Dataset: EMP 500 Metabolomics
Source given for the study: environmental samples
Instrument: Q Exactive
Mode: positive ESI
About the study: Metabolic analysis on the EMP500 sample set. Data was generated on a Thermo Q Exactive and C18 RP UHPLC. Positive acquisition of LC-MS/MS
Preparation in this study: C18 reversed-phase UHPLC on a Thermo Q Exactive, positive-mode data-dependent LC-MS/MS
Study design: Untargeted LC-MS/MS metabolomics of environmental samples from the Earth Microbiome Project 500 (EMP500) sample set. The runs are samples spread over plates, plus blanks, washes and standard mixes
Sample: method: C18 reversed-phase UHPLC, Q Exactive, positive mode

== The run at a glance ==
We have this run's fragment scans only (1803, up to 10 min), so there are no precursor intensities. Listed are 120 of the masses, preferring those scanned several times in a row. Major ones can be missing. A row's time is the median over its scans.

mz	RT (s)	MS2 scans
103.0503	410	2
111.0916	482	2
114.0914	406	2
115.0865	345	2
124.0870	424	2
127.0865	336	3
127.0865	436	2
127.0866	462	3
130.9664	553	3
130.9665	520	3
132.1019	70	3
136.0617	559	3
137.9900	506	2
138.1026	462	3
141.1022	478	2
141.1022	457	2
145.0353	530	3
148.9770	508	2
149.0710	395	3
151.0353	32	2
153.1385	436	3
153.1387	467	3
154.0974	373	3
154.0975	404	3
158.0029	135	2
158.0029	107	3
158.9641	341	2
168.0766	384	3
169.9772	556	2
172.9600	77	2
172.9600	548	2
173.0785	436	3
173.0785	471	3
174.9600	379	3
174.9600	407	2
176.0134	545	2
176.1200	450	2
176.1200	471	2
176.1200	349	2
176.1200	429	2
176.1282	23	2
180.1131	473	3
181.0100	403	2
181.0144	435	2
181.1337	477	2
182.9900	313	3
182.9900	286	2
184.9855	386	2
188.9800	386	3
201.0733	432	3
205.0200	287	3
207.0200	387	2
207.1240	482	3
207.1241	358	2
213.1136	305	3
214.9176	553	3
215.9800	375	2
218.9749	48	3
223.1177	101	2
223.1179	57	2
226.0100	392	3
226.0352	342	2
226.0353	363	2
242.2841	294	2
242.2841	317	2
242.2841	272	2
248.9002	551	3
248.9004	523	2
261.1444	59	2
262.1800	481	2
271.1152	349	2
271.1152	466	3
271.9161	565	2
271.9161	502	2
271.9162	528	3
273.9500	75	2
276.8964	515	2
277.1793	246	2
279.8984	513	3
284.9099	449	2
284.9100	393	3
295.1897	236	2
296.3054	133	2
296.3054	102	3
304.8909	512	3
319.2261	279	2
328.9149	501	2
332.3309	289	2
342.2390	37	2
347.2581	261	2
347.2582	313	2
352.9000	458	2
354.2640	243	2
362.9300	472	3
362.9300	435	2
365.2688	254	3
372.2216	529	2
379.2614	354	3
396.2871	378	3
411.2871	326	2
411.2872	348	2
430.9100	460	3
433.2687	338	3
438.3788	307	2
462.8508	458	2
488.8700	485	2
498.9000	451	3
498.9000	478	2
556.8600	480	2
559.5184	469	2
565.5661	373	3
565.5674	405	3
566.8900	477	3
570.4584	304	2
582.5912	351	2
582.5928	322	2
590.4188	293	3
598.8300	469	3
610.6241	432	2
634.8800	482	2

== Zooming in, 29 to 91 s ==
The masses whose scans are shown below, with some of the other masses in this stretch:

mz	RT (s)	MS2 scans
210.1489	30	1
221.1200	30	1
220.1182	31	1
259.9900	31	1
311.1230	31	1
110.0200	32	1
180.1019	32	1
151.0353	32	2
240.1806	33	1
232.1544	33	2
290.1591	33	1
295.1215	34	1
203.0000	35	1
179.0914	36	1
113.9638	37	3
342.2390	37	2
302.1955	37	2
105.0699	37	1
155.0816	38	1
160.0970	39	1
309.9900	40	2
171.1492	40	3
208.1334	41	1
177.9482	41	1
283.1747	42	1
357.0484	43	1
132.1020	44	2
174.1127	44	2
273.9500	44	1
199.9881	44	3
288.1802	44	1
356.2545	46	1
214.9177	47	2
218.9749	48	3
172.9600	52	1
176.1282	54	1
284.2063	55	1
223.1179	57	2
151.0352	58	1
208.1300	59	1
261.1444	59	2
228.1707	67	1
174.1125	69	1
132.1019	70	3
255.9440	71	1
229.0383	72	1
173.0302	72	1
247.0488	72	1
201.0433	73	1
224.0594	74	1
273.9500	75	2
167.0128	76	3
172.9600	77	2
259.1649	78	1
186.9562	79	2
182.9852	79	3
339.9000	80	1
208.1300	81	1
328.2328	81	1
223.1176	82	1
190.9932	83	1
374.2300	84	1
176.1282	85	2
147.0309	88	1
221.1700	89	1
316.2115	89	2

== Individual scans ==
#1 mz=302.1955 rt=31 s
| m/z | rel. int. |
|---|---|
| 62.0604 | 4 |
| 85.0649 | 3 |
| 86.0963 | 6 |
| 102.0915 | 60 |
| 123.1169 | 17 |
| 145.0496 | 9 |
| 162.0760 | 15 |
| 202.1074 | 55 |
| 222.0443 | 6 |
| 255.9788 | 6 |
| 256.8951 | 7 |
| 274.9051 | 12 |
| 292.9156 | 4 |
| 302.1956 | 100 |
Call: [M+H]+ of C15H27NO5; best candidate, uncertain: CC1(C)CC(O)CC(C)(C)N1CCOC(=O)CCC(=O)O.
Candidates for C15H27NO5 [M+H]+, with the chance of each:
- CC1(C)CC(O)CC(C)(C)N1CCOC(=O)CCC(=O)O 0.57
- CC1(C)CC(OC(=O)CCC(=O)O)CC(C)(C)N1CCO 0.05
- none of these 0.38
Peaks:
- 302.1956 = C15H28NO5+ precursor
- 202.1074 = C9H16NO4+
- 162.0760 = C6H12NO4+
- 145.0496 = C6H9O4+
- 123.1169 = C9H15+
- 102.0915 = C5H12NO+
- 86.0963 = C5H12N+
- 85.0649 = C5H9O+
- 62.0604 = C2H8NO+

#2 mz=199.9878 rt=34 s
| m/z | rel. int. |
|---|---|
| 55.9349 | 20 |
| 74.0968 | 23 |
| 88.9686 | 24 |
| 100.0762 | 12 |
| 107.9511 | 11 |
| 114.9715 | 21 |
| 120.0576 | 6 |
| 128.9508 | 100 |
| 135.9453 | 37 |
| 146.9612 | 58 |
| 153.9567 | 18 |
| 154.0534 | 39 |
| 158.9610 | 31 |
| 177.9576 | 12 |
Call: Likely inorganic or metal-containing ion.

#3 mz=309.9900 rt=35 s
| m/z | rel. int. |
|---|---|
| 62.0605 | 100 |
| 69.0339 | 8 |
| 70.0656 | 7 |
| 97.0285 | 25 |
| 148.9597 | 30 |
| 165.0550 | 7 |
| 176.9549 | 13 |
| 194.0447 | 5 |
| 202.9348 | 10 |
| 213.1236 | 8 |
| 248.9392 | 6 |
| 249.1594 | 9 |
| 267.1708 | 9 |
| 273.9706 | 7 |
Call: Low-mass fragments fit 70.0656 C4H8N+, 69.0339 C4H5O+, 62.0605 C2H8NO+.

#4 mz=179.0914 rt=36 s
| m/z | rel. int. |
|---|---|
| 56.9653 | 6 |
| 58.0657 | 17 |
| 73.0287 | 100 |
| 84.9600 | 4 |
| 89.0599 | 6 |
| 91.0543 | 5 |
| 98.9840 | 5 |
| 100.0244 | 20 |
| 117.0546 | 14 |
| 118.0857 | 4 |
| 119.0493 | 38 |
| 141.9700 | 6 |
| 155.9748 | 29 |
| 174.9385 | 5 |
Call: Likely formula C7H14O5 ([M+H]+, ion C7H15O5+). This scan alone may not settle the call.
Peaks:
- 117.0546 = C5H9O3+ (C2H6O2 lost)
- 89.0599 = C4H9O2+ (C3H6O3 lost)
- 73.0287 = C3H5O2+

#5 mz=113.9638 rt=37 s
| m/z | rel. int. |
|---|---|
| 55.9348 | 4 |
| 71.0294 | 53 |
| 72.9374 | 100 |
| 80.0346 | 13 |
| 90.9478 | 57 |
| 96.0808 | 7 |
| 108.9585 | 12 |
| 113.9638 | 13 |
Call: Likely iron adduct ion: FeC2H4NO+.

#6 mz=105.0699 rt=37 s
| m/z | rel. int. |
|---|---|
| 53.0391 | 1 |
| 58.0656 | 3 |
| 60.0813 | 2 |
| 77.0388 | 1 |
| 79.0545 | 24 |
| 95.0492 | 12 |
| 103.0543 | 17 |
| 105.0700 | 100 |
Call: Ion formula C8H9+; adduct and structure open.

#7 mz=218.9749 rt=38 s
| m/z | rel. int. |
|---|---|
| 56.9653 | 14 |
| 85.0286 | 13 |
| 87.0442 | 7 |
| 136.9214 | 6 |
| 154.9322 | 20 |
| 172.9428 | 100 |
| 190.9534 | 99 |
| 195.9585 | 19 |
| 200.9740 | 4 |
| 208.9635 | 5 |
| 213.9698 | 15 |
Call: Likely inorganic or metal-containing ion.

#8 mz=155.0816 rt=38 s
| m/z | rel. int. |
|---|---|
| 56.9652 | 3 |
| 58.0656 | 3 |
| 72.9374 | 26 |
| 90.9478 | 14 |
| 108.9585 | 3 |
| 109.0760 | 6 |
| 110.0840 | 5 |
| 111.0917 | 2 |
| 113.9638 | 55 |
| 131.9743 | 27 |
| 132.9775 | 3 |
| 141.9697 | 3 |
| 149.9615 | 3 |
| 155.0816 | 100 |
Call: Likely inorganic or metal-containing ion.

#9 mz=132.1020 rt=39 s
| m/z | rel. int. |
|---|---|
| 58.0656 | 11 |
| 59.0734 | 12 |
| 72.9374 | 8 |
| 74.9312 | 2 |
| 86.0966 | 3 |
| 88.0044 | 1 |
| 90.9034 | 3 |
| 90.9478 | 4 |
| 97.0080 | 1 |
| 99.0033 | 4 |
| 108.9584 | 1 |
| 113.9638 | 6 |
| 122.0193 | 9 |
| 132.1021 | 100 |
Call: Ion formula C6H14NO2+; adduct and structure open.

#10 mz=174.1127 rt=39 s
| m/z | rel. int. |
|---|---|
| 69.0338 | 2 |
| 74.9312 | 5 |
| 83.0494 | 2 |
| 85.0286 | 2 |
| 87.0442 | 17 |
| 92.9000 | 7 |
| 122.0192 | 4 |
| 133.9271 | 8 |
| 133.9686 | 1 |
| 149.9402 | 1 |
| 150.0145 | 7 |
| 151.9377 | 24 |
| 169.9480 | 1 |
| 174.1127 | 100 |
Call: Ion formula C8H16NO3+; adduct and structure open. This scan alone may not settle the call.

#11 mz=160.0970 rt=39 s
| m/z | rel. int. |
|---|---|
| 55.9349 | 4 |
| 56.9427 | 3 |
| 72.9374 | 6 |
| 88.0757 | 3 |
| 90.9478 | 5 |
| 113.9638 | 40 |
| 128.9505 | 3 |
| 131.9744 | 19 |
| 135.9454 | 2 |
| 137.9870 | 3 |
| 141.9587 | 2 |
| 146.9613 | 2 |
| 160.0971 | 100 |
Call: Ion formula C7H14NO3+; adduct and structure open. This scan alone may not settle the call.

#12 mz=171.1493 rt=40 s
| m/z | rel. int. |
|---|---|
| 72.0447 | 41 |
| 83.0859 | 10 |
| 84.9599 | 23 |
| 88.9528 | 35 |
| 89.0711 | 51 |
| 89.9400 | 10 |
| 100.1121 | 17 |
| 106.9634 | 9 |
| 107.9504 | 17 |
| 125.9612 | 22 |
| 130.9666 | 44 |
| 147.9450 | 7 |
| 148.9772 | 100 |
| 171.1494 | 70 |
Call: Best ion formula, uncertain: C9H19N2O+. Much of the strong signal is not assigned to this ion.

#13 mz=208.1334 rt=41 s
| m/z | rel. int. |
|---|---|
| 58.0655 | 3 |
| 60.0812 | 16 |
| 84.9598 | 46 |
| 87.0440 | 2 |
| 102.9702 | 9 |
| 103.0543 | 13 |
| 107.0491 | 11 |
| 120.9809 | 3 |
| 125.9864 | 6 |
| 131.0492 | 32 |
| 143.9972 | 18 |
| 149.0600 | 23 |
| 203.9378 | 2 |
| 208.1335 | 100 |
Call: Ion formula C12H18NO2+; adduct and structure open.
Peaks:
- 208.1335 = C12H18NO2+ precursor
- 149.0600 = C9H9O2+ (C3H9N lost)
- 131.0492 = C9H7O+
- 107.0491 = C7H7O+
- 103.0543 = C8H7+
- 87.0440 = C4H7O2+
- 60.0812 = C3H10N+
- 58.0655 = C3H8N+

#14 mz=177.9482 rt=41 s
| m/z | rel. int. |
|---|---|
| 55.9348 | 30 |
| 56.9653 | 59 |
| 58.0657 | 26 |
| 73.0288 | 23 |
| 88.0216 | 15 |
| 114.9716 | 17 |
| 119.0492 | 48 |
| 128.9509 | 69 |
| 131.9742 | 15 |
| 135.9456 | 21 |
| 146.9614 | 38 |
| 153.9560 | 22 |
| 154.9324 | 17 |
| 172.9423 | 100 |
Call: Likely inorganic or metal-containing ion.

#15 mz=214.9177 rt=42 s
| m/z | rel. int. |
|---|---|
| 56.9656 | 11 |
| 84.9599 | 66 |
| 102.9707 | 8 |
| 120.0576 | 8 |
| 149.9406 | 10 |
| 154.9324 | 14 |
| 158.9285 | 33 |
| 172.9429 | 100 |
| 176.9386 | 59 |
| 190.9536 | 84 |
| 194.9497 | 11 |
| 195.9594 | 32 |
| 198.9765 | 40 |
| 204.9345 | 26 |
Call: Likely inorganic or metal-containing ion.

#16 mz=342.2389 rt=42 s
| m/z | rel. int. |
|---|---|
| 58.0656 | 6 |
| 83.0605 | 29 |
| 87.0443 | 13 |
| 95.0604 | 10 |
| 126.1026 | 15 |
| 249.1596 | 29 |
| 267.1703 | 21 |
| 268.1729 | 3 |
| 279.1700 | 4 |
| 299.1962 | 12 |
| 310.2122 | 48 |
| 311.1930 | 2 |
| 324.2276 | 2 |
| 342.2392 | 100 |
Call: Best ion formula, uncertain: C17H32N3O4+.
Peaks:
- 342.2392 = C17H32N3O4+ precursor
- 324.2276 = C17H30N3O3+ (H2O lost)
- 310.2122 = C16H28N3O3+ (CH4O lost)
- 299.1962 = C15H27N2O4+ (C2H5N lost)
- 279.1700 = C15H23N2O3+
- 267.1703 = C14H23N2O3+ (C3H9NO lost)
- 249.1596 = C14H21N2O2+
- 126.1026 = C6H12N3+
- 95.0604 = C5H7N2+
- 87.0443 = C4H7O2+
- 83.0605 = C4H7N2+
- 58.0656 = C3H8N+

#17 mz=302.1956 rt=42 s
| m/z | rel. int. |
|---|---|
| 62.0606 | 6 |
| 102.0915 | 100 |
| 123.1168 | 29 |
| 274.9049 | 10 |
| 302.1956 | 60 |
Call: [M+H]+ of C15H27NO5; best candidate, uncertain: CC1(C)CC(OC(=O)CCC(=O)O)CC(C)(C)N1CCO.
Candidates for C15H27NO5 [M+H]+, with the chance of each:
- CC1(C)CC(OC(=O)CCC(=O)O)CC(C)(C)N1CCO 0.64
- CC1(C)CC(O)CC(C)(C)N1CCOC(=O)CCC(=O)O 0.05
- CCON1C(C)(C)CC(OC(=O)CCC(=O)O)CC1(C)C 0.04
- CC(O)N1C(C)(C)CC(OC(=O)CCC(=O)O)CC1(C)C 0.03
- none of these 0.24
Peaks:
- 302.1956 = C15H28NO5+ precursor
- 123.1168 = C9H15+
- 102.0915 = C5H12NO+
- 62.0606 = C2H8NO+

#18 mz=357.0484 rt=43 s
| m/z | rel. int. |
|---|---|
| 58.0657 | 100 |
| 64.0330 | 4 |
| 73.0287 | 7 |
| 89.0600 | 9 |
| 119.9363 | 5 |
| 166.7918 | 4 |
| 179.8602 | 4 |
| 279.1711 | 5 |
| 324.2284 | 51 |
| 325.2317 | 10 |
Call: Low-mass fragments fit 89.0600 C4H9O2+, 73.0287 C3H5O2+, 58.0657 C3H8N+.

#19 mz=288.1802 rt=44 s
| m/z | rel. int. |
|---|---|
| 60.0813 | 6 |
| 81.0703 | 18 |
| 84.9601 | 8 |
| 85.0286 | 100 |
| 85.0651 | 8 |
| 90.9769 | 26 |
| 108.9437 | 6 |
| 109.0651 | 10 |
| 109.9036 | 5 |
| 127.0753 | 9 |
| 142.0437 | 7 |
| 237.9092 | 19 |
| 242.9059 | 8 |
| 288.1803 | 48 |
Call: acylcarnitine; CAR 7:1;O; C14H25NO5; [M+H]+. The places of the oxygens and of any double bond are not determined.
Peaks:
- 288.1803 = C14H26NO5+ precursor
- 127.0753 = C7H11O2+
- 109.0651 = C7H9O+
- 85.0651 = C5H9O+
- 85.0286 = C4H5O2+
- 81.0703 = C6H9+
- 60.0813 = C3H10N+

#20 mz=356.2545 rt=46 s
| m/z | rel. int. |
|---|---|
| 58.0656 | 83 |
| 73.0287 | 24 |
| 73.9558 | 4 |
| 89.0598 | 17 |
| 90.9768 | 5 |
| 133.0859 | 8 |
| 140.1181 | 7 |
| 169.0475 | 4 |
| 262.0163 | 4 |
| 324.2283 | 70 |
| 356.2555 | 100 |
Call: Losses from the precursor: CH4O to 324.2283. Tentative formulas, best first: C18H34N3O4+, score 0.76. Top candidate: [M+H]+ of C18H33N3O4. Under C18H34N3O4+: fragment formulas: 324.2283 C17H30N3O3+, 140.1181 C7H14N3+, 73.0287 C3H5O2+, 58.0656 C3H8N+.

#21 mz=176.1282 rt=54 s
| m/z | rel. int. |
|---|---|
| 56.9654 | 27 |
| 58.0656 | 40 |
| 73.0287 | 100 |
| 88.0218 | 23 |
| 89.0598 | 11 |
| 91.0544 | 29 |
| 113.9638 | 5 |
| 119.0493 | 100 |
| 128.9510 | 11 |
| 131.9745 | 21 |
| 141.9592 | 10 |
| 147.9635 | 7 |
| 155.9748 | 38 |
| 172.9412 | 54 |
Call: Likely formula C8H17NO3 ([M+H]+, ion C8H18NO3+). Much of the strong signal is not assigned to this ion.

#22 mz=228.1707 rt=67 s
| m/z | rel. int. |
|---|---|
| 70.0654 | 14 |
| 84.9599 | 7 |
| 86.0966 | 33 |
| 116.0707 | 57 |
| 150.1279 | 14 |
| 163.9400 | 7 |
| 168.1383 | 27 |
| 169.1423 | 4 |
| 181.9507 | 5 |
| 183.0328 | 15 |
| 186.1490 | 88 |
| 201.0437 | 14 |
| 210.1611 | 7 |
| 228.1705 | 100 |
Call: Best ion formula, uncertain: C11H22N3O2+.
Peaks:
- 228.1705 = C11H22N3O2+ precursor
- 210.1611 = C11H20N3O+ (H2O lost)
- 186.1490 = C10H20NO2+ (CH2N2 lost)
- 168.1383 = C10H18NO+ (CH4N2O lost)
- 150.1279 = C10H16N+ (CH6N2O2 lost)
- 116.0707 = C5H10NO2+
- 86.0966 = C5H12N+
- 70.0654 = C4H8N+

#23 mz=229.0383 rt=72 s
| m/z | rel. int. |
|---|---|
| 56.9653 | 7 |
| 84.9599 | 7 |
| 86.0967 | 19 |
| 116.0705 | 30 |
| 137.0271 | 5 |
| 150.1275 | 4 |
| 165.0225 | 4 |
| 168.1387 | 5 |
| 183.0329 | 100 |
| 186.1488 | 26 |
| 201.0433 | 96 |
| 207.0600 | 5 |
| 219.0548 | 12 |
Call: Losses from the precursor: CO to 201.0433, CH2O2 to 183.0329. Tentative formulas, best first: C9H10ClN2O3+, score 0.25.

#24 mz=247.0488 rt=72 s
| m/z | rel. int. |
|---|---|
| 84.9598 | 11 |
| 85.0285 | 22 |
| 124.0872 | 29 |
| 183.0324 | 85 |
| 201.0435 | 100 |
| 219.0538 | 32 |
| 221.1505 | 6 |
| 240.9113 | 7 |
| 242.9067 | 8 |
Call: Losses from the precursor: CO to 219.0538, CH2O2 to 201.0435, CH2O2 + H2O to 183.0324. Low-mass fragments fit 85.0285 C4H5O2+.

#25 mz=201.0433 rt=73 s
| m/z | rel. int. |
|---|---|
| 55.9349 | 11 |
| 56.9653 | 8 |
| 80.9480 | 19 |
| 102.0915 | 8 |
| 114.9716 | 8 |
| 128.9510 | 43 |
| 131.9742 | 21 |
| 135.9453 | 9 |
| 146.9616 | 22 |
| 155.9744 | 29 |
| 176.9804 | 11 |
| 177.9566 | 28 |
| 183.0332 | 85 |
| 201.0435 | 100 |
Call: Likely inorganic or metal-containing ion.

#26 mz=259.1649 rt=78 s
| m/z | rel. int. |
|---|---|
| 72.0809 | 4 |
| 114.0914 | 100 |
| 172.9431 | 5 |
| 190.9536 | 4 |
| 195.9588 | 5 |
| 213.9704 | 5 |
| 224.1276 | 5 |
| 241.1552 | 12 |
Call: Likely formula C12H22N2O4 ([M+H]+, ion C12H23N2O4+).
Candidates for C12H22N2O4 [M+H]+, with the chance of each:
- NC(=O)CCCCCNC(=O)CCCCC(=O)O (in silico) 0.15
- none of these 0.85
Peaks:
- 241.1552 = C12H21N2O3+ (H2O lost)
- 224.1276 = C12H18NO3+ (H2O + NH3 lost)
- 114.0914 = C6H12NO+
- 72.0809 = C4H10N+

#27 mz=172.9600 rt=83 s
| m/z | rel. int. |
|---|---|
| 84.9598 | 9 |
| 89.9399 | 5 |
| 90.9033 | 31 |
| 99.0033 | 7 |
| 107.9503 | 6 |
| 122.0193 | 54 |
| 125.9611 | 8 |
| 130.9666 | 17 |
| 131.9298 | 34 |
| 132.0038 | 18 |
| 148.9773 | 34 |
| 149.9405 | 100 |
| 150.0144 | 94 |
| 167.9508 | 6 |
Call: Likely inorganic or metal-containing ion.

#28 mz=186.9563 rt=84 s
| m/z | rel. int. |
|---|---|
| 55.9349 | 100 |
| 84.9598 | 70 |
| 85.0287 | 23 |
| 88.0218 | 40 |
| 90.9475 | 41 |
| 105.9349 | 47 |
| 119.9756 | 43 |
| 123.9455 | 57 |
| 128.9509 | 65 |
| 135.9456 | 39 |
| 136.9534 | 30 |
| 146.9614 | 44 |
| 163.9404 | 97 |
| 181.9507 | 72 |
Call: Likely inorganic or metal-containing ion.

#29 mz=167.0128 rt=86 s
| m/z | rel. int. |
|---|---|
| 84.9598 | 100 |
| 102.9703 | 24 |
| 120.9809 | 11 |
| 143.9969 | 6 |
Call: Likely inorganic or metal-containing ion.

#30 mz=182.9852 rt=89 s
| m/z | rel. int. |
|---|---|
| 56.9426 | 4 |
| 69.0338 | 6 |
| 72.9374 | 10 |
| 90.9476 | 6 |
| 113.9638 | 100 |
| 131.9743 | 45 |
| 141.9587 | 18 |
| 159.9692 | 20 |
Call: Likely inorganic or metal-containing ion.

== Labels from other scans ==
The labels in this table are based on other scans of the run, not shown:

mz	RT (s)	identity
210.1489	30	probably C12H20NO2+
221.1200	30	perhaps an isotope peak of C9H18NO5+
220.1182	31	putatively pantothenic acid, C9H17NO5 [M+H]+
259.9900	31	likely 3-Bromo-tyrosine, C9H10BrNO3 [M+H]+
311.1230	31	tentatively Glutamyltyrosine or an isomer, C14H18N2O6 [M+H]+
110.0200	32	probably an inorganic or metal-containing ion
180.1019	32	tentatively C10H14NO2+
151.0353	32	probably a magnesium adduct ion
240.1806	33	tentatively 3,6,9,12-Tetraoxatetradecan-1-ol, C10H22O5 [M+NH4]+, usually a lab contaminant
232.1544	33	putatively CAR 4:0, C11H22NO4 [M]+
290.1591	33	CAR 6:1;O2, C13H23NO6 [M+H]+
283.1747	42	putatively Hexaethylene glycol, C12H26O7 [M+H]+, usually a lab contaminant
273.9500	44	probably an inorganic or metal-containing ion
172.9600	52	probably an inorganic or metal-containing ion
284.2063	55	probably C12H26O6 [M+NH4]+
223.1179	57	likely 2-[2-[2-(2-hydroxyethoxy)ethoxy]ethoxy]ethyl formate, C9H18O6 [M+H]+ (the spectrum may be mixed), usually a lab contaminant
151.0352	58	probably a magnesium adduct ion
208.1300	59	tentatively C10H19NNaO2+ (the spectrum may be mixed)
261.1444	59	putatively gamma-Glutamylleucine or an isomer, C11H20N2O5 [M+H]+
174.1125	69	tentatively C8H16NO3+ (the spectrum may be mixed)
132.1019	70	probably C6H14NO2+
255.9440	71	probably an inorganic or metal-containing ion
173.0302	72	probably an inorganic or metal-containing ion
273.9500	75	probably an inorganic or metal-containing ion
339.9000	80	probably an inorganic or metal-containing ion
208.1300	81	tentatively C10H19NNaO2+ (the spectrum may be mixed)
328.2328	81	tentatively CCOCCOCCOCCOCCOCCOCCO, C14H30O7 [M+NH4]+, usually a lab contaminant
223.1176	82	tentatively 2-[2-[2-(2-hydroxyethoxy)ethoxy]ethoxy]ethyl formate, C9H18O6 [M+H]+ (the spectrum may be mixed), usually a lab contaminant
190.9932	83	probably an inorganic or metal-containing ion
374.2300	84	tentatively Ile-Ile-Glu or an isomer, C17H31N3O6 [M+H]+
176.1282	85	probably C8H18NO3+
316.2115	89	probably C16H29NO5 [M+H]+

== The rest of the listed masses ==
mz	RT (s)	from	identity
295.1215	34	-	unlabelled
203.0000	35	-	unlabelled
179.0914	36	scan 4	probably C7H14O5 [M+H]+
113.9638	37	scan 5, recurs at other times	probably an iron adduct ion (perhaps background, or a peak's tail)
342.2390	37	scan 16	tentatively C17H32N3O4+
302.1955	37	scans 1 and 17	tentatively CC1(C)CC(O)CC(C)(C)N1CCOC(=O)CCC(=O)O, C15H27NO5 [M+H]+, usually a lab contaminant
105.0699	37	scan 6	probably C8H9+
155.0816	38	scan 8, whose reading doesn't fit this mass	unlabelled
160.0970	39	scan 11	probably C7H14NO3+
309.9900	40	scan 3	unlabelled
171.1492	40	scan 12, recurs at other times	tentatively C9H19N2O+ (the spectrum may be mixed) (perhaps background, or a peak's tail)
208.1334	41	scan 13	C12H18NO2+
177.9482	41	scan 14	probably an inorganic or metal-containing ion
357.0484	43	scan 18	unlabelled
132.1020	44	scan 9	probably C6H14NO2+
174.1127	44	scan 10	probably C8H16NO3+
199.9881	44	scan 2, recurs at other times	probably an inorganic or metal-containing ion (perhaps background, or a peak's tail)
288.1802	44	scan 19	CAR 7:1;O, C14H25NO5 [M+H]+
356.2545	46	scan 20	unlabelled
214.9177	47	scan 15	probably an inorganic or metal-containing ion
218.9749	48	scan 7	probably an inorganic or metal-containing ion
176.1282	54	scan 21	probably C8H17NO3 [M+H]+ (the spectrum may be mixed)
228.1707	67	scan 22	tentatively C11H22N3O2+
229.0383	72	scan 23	unlabelled
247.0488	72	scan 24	unlabelled
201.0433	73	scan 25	probably an inorganic or metal-containing ion
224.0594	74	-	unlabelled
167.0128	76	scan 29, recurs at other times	probably an inorganic or metal-containing ion (perhaps background, or a peak's tail)
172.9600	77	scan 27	probably an inorganic or metal-containing ion
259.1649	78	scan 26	probably C12H22N2O4 [M+H]+
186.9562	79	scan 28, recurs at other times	probably an inorganic or metal-containing ion (perhaps background, or a peak's tail)
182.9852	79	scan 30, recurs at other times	probably an inorganic or metal-containing ion (perhaps background, or a peak's tail)
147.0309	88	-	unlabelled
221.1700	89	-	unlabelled